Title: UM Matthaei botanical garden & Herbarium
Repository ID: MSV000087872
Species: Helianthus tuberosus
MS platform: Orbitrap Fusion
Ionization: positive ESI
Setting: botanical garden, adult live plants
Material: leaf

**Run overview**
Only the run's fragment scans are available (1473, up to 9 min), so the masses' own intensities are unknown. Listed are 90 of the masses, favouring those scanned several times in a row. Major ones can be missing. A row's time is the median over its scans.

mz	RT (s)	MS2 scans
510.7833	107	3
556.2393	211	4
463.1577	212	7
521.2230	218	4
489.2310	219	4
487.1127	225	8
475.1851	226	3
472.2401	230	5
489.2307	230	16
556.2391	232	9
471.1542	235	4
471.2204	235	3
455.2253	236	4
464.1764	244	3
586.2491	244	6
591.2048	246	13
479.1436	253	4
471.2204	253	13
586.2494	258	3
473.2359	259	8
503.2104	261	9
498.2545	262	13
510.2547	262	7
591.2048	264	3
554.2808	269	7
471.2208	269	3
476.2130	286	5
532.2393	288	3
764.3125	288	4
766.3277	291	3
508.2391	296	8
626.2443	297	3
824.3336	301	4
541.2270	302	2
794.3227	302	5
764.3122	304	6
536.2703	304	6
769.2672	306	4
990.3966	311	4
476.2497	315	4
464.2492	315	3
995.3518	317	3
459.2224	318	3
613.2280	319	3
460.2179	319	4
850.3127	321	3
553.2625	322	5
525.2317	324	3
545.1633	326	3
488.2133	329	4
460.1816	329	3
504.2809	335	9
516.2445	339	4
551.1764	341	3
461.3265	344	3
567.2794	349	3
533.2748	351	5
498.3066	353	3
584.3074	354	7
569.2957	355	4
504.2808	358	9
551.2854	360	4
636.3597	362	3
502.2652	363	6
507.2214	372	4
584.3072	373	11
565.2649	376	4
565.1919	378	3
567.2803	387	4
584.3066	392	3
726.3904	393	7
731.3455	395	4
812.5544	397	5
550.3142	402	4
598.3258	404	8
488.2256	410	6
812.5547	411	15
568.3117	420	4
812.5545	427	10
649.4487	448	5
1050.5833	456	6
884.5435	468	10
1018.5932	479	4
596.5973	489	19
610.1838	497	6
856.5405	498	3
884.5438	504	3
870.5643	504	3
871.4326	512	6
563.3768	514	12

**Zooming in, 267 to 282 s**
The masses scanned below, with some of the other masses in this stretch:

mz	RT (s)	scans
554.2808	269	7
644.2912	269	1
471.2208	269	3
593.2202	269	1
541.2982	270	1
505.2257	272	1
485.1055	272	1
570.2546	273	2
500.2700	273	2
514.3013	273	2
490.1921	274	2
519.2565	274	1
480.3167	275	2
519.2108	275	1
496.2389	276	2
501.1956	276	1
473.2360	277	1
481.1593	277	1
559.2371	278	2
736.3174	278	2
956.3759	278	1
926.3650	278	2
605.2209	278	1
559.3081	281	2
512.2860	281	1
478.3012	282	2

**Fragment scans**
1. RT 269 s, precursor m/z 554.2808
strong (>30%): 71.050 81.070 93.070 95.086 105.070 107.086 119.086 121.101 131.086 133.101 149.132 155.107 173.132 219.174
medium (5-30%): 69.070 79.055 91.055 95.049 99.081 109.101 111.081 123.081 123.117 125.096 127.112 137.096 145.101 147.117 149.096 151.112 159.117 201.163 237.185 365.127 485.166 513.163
C24H44NO13+; most likely C24H40O13 as [M+NH4]+. No structure assigned. (p = 0.88).
Peak assignments:
  237.185 C15H25O2+
  219.174 C15H23O+
  201.163 C15H21+
  173.132 C13H17+
  159.117 C12H15+
  155.107 C9H15O2+
  151.112 C10H15O+
  149.132 C11H17+
  149.096 C10H13O+
  147.117 C11H15+
  145.101 C11H13+
  137.096 C9H13O+
  133.101 C10H13+
  131.086 C10H11+
  127.112 C8H15O+
  125.096 C8H13O+
  123.117 C9H15+
  123.081 C8H11O+
  121.101 C9H13+
  119.086 C9H11+
  111.081 C7H11O+
  109.101 C8H13+
  107.086 C8H11+
  105.070 C8H9+
  99.081 C6H11O+
  95.086 C7H11+
  95.049 C6H7O+
  93.070 C7H9+
  91.055 C7H7+
  81.070 C6H9+
  79.055 C6H7+
  71.050 C4H7O+
  69.070 C5H9+

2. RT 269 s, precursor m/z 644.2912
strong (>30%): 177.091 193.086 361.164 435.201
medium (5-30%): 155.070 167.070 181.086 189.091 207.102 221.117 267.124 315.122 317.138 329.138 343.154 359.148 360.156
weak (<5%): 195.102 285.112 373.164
C30H46NO14+; most likely C30H42O14 as [M+NH4]+. No structure assigned. (p = 0.97).
Peak assignments:
  435.201 C23H31O8+
  373.164 C21H25O6+
  361.164 C20H25O6+
  360.156 C20H24O6+•
  359.148 C20H23O6+
  343.154 C20H23O5+
  329.138 C19H21O5+
  317.138 C18H21O5+
  315.122 C18H19O5+
  285.112 C17H17O4+
  267.124 C14H19O5+
  221.117 C13H17O3+
  207.102 C12H15O3+
  195.102 C11H15O3+
  193.086 C11H13O3+
  189.091 C12H13O2+
  181.086 C10H13O3+
  177.091 C11H13O2+
  167.070 C9H11O3+
  155.070 C8H11O3+
Chance of each structure for C30H42O14 [M+NH4]+:
  COc1cc(C2Oc3c(OC)cc(CCCO)cc3C2COC2OC(CO)C(O)C(O)C2O)cc(OC)c1OC(CO)CO, p=34%
  not listed, p=66%

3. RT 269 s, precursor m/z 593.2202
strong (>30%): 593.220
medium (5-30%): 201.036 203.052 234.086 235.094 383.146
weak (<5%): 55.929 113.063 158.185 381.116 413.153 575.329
Tentatively Rourinoside, COc1cc(C(OC2OC(CO)C(O)C(O)C2O)C(CO)Oc2c(OC)cc(CCCO)cc2OC)ccc1O or a related isomer (C27H38O13, [M+Na]+). (p = 0.52). Likely class: Lignan glycosides.
Peak assignments:
  593.220 precursor
  383.146 C20H24NaO6+
  381.116 C16H22NaO9+
  235.094 C11H16NaO4+
  234.086 C11H15NaO4+•
  203.052 C6H12NaO6+
  201.036 C6H10NaO6+
Chance of each structure for C27H38O13 [M+Na]+:
  Rourinoside, COc1cc(C(OC2OC(CO)C(O)C(O)C2O)C(CO)Oc2c(OC)cc(CCCO)cc2OC)ccc1O, p=42%
  not listed, p=58%

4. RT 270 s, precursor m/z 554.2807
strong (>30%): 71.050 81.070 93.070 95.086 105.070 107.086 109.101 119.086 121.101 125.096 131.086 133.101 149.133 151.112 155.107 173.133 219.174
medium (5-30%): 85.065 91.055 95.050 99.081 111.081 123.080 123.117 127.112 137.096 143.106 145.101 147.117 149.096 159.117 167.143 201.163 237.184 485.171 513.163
C24H44NO13+; most likely C24H40O13 as [M+NH4]+. No structure assigned. (p = 0.89).
Peak assignments:
  237.184 C15H25O2+
  219.174 C15H23O+
  201.163 C15H21+
  173.133 C13H17+
  167.143 C11H19O+
  159.117 C12H15+
  155.107 C9H15O2+
  151.112 C10H15O+
  149.133 C11H17+
  149.096 C10H13O+
  147.117 C11H15+
  145.101 C11H13+
  143.106 C8H15O2+
  137.096 C9H13O+
  133.101 C10H13+
  131.086 C10H11+
  127.112 C8H15O+
  125.096 C8H13O+
  123.117 C9H15+
  123.080 C8H11O+
  121.101 C9H13+
  119.086 C9H11+
  111.081 C7H11O+
  109.101 C8H13+
  107.086 C8H11+
  105.070 C8H9+
  99.081 C6H11O+
  95.086 C7H11+
  95.050 C6H7O+
  93.070 C7H9+
  91.055 C7H7+
  85.065 C5H9O+
  81.070 C6H9+
  71.050 C4H7O+

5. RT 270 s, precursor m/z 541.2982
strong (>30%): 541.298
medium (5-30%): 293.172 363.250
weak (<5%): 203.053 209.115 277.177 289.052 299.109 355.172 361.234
C26H46NaO10+; most likely C26H46O10 as [M+Na]+. No structure assigned. (p = 0.88).
Peak assignments:
  541.298 precursor
  363.250 C20H36NaO4+ (C6H10O6 lost)
  361.234 C20H34NaO4+ (C6H12O6 lost)
  355.172 C16H28NaO7+ (C10H18O3 lost)
  293.172 C15H26NaO4+
  289.052 C9H14NaO9+
  277.177 C15H26NaO3+
  209.115 C10H18NaO3+
  203.053 C6H12NaO6+

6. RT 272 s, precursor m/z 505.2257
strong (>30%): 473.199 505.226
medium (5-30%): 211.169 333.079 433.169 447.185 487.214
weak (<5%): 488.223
C21H38NaO12+; most likely C21H38O12 as [M+Na]+. No structure assigned. Another ion of the same compound would help confirm this. (p = 0.92).
Peak assignments:
  505.226 precursor
  487.214 C21H36NaO11+ (H2O lost)
  473.199 C20H34NaO11+ (CH4O lost)
  333.079 C11H18NaO10+ (C10H20O2 lost)
  211.169 C13H23O2+

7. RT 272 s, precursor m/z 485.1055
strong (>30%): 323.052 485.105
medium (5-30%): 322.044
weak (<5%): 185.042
C22H22NaO11+; most likely C22H22O11 as [M+Na]+. No structure assigned. (p = 0.74).
Peak assignments:
  485.105 precursor
  323.052 C16H12NaO6+ (C6H10O5 lost)
  322.044 C16H11NaO6+•
  185.042 C6H10NaO5+
Chance of each structure for C22H22O11 [M+Na]+:
  Tectoridin, COc1c(OC2OC(CO)C(O)C(O)C2O)cc2occ(-c3ccc(O)cc3)c(=O)c2c1O, p=13%
  Homoplantaginin, COc1c(OC2OC(CO)C(O)C(O)C2O)cc2oc(-c3ccc(O)cc3)cc(=O)c2c1O, p=10%
  COc1cc(O)c2c(=O)c(-c3ccc(O)cc3OC3OC(CO)C(O)C(O)C3O)coc2c1, p=5%
  not listed, p=72%

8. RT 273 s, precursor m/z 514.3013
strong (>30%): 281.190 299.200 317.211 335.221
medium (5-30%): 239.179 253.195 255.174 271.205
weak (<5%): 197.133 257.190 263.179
C26H44NO9+; most likely C26H40O9 as [M+NH4]+. No structure assigned. (p = 0.95).
Peak assignments:
  335.221 C20H31O4+ (C6H13NO5 lost)
  317.211 C20H29O3+ (C6H15NO6 lost)
  281.190 C20H25O+
  271.205 C19H27O+
  263.179 C20H23+
  257.190 C18H25O+
  255.174 C18H23O+
  253.195 C19H25+
  239.179 C18H23+
  197.133 C15H17+

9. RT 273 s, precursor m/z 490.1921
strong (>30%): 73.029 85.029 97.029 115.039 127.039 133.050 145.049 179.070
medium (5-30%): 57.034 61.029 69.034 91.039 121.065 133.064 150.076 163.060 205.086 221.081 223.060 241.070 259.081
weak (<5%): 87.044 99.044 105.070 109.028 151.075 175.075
C21H32NO12+; most likely C21H28O12 as [M+NH4]+. No structure assigned. (p = 1.00). Likely class: Organooxygen compounds.
Peak assignments:
  259.081 C11H15O7+
  241.070 C11H13O6+
  223.060 C11H11O5+
  221.081 C12H13O4+
  205.086 C12H13O3+
  179.070 C10H11O3+
  175.075 C11H11O2+
  163.060 C6H11O5+
  151.075 C9H11O2+
  150.076 C5H12NO4+
  145.049 C6H9O4+
  133.064 C9H9O+
  133.050 C5H9O4+
  127.039 C6H7O3+
  121.065 C8H9O+
  115.039 C5H7O3+
  109.028 C6H5O2+
  105.070 C8H9+
  99.044 C5H7O2+
  97.029 C5H5O2+
  91.039 C3H7O3+
  87.044 C4H7O2+
  85.029 C4H5O2+
  73.029 C3H5O2+
  69.034 C4H5O+
  61.029 C2H5O2+
  57.034 C3H5O+

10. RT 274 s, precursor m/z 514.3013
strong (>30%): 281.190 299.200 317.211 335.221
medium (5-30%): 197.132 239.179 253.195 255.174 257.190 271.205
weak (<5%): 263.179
C26H44NO9+; most likely C26H40O9 as [M+NH4]+. No structure assigned. (p = 0.95).
Peak assignments:
  335.221 C20H31O4+ (C6H13NO5 lost)
  317.211 C20H29O3+ (C6H15NO6 lost)
  281.190 C20H25O+
  271.205 C19H27O+
  263.179 C20H23+
  257.190 C18H25O+
  255.174 C18H23O+
  253.195 C19H25+
  239.179 C18H23+
  197.132 C15H17+

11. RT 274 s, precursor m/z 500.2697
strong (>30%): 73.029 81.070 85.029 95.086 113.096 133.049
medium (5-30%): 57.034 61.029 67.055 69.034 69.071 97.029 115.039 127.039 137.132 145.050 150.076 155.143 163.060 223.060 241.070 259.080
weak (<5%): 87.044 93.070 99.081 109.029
Elutes with scan 6, and together they fit one molecule, C21H38O12, as [M+Na]+ there and [M+NH4]+ here. That would make the ion C21H42NO12+.
Peak assignments:
  241.070 C11H13O6+
  223.060 C11H11O5+
  163.060 C6H11O5+
  155.143 C10H19O+
  150.076 C5H12NO4+
  145.050 C6H9O4+
  137.132 C10H17+
  133.049 C5H9O4+
  127.039 C6H7O3+
  115.039 C5H7O3+
  113.096 C7H13O+
  109.029 C6H5O2+
  99.081 C6H11O+
  97.029 C5H5O2+
  95.086 C7H11+
  93.070 C7H9+
  87.044 C4H7O2+
  85.029 C4H5O2+
  81.070 C6H9+
  73.029 C3H5O2+
  69.071 C5H9+
  69.034 C4H5O+
  67.055 C5H7+
  61.029 C2H5O2+
  57.034 C3H5O+

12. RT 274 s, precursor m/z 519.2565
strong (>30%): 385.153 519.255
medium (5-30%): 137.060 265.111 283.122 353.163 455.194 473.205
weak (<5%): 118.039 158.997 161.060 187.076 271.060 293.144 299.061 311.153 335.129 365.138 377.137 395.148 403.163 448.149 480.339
Elutes with scan 8, and the two masses fit one molecule, C26H40O9, as [M+NH4]+ there and [M+Na]+ here. So this ion is probably C26H40NaO9+.

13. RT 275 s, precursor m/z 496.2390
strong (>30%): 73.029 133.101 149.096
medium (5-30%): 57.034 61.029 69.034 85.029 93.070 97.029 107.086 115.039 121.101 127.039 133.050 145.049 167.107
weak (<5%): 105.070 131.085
C21H38NO12+; most likely C21H34O12 as [M+NH4]+. No structure assigned. (p = 0.99).
Peak assignments:
  167.107 C10H15O2+
  149.096 C10H13O+
  145.049 C6H9O4+
  133.101 C10H13+
  133.050 C5H9O4+
  131.085 C10H11+
  127.039 C6H7O3+
  121.101 C9H13+
  115.039 C5H7O3+
  107.086 C8H11+
  105.070 C8H9+
  97.029 C5H5O2+
  93.070 C7H9+
  85.029 C4H5O2+
  73.029 C3H5O2+
  69.034 C4H5O+
  61.029 C2H5O2+
  57.034 C3H5O+

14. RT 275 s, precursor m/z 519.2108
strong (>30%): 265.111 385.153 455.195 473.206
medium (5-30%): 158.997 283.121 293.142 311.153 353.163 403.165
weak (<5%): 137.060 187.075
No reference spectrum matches. No confident formula. Neutral losses: CH2O2 to 473.206, CH2O2 + H2O to 455.195.

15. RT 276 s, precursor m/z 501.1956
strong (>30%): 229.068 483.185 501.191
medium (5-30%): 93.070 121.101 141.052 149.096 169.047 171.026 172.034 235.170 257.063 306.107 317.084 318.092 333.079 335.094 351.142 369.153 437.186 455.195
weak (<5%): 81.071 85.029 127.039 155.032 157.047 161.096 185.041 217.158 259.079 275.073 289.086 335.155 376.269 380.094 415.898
Comes out with scan 13, and together they fit one molecule, C21H34O12, as [M+NH4]+ there and [M+Na]+ here. Without that clue: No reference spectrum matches. Candidate ion formulas, none certain: C21H34NaO12+, score 0.49. Neutral losses: H2O to 483.185, C5H8O4 to 369.153. Low-mass fragments fit 127.039 C6H7O3+, 121.101 C9H13+, 93.070 C7H9+, 85.029 C4H5O2+, 81.071 C6H9+.

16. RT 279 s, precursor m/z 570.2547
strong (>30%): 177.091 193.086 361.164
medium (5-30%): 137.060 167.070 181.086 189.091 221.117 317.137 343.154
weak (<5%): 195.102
Tentatively COc1cc(C2Oc3c(OC)cc(CCCO)cc3C2COC2OC(CO)C(O)C(O)C2O)cc(OC)c1O or a related isomer (C27H36O12, [M+NH4]+). (p = 0.52). Likely class: 2-arylbenzofuran flavonoids.
Peak assignments:
  361.164 C20H25O6+
  343.154 C20H23O5+
  317.137 C18H21O5+
  221.117 C13H17O3+
  195.102 C11H15O3+
  193.086 C11H13O3+
  189.091 C12H13O2+
  181.086 C10H13O3+
  177.091 C11H13O2+
  167.070 C9H11O3+
  137.060 C8H9O2+
Chance of each structure for C27H36O12 [M+NH4]+:
  COc1cc(C2Oc3c(OC)cc(CCCO)cc3C2COC2OC(CO)C(O)C(O)C2O)cc(OC)c1O, p=25%
  not listed, p=75%

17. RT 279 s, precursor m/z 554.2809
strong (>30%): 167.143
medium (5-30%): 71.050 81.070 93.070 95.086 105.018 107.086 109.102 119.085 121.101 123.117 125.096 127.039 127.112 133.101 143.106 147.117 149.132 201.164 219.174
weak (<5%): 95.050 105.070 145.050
C24H44NO13+; most likely C24H40O13 as [M+NH4]+. No structure assigned. (p = 0.85).
Peak assignments:
  219.174 C15H23O+
  201.164 C15H21+
  167.143 C11H19O+
  149.132 C11H17+
  147.117 C11H15+
  145.050 C6H9O4+
  143.106 C8H15O2+
  133.101 C10H13+
  127.112 C8H15O+
  127.039 C6H7O3+
  125.096 C8H13O+
  123.117 C9H15+
  121.101 C9H13+
  119.085 C9H11+
  109.102 C8H13+
  107.086 C8H11+
  105.070 C8H9+
  105.018 C3H5O4+
  95.086 C7H11+
  95.050 C6H7O+
  93.070 C7H9+
  81.070 C6H9+
  71.050 C4H7O+

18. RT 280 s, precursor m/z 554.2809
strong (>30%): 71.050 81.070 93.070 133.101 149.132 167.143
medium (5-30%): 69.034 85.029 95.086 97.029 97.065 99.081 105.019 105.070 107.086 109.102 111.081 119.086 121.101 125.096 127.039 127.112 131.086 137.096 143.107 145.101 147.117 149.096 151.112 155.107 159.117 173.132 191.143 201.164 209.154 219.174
C24H44NO13+; most likely C24H40O13 as [M+NH4]+. No structure assigned. (p = 0.88).
Peak assignments:
  219.174 C15H23O+
  209.154 C13H21O2+
  201.164 C15H21+
  191.143 C13H19O+
  173.132 C13H17+
  167.143 C11H19O+
  159.117 C12H15+
  155.107 C9H15O2+
  151.112 C10H15O+
  149.132 C11H17+
  149.096 C10H13O+
  147.117 C11H15+
  145.101 C11H13+
  143.107 C8H15O2+
  137.096 C9H13O+
  133.101 C10H13+
  131.086 C10H11+
  127.112 C8H15O+
  127.039 C6H7O3+
  125.096 C8H13O+
  121.101 C9H13+
  119.086 C9H11+
  111.081 C7H11O+
  109.102 C8H13+
  107.086 C8H11+
  105.070 C8H9+
  105.019 C3H5O4+
  99.081 C6H11O+
  97.065 C6H9O+
  97.029 C5H5O2+
  95.086 C7H11+
  93.070 C7H9+
  85.029 C4H5O2+
  81.070 C6H9+
  71.050 C4H7O+
  69.034 C4H5O+

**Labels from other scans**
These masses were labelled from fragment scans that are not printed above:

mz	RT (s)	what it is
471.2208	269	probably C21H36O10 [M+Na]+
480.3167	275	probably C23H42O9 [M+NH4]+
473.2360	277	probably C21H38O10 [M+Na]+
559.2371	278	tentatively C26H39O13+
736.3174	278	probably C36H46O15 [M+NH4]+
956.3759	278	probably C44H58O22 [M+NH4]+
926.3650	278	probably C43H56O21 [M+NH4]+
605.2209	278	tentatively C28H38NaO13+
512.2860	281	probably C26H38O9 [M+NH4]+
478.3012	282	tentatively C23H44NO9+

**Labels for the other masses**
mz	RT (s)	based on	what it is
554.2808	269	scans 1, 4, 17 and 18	probably C24H40O13 [M+NH4]+
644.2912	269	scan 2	probably C30H42O14 [M+NH4]+
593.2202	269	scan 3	tentatively Rourinoside or an isomer, C27H38O13 [M+Na]+
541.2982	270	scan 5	probably C26H46O10 [M+Na]+
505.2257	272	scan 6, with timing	probably [M+Na]+ of the molecule that gives 500.2700 (C21H38O12)
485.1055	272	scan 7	probably C22H22O11 [M+Na]+
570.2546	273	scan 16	tentatively COc1cc(C2Oc3c(OC)cc(CCCO)cc3C2COC2OC(CO)C(O)C(O)C2O)cc(OC)c1O or an isomer, C27H36O12 [M+NH4]+
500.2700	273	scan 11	probably C21H38O12 [M+NH4]+
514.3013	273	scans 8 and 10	probably C26H40O9 [M+NH4]+
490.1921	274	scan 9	probably C21H28O12 [M+NH4]+
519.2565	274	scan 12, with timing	probably [M+Na]+ of the molecule that gives 514.3013 (C26H40O9)
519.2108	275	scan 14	unknown
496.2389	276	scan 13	probably C21H34O12 [M+NH4]+
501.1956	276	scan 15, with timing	probably [M+Na]+ of the molecule that gives 496.2389 (C21H34O12)
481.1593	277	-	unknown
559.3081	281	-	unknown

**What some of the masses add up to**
- At 273 s, 2 masses probably come from one molecule, C21H38O12: 500.2700 [M+NH4]+ and 505.2257 [M+Na]+.
- At 273 s, 2 masses probably come from one molecule, C26H40O9: 514.3013 [M+NH4]+ and 519.2565 [M+Na]+.
- At 276 s, 2 masses probably come from one molecule, C21H34O12: 496.2389 [M+NH4]+ and 501.1956 [M+Na]+.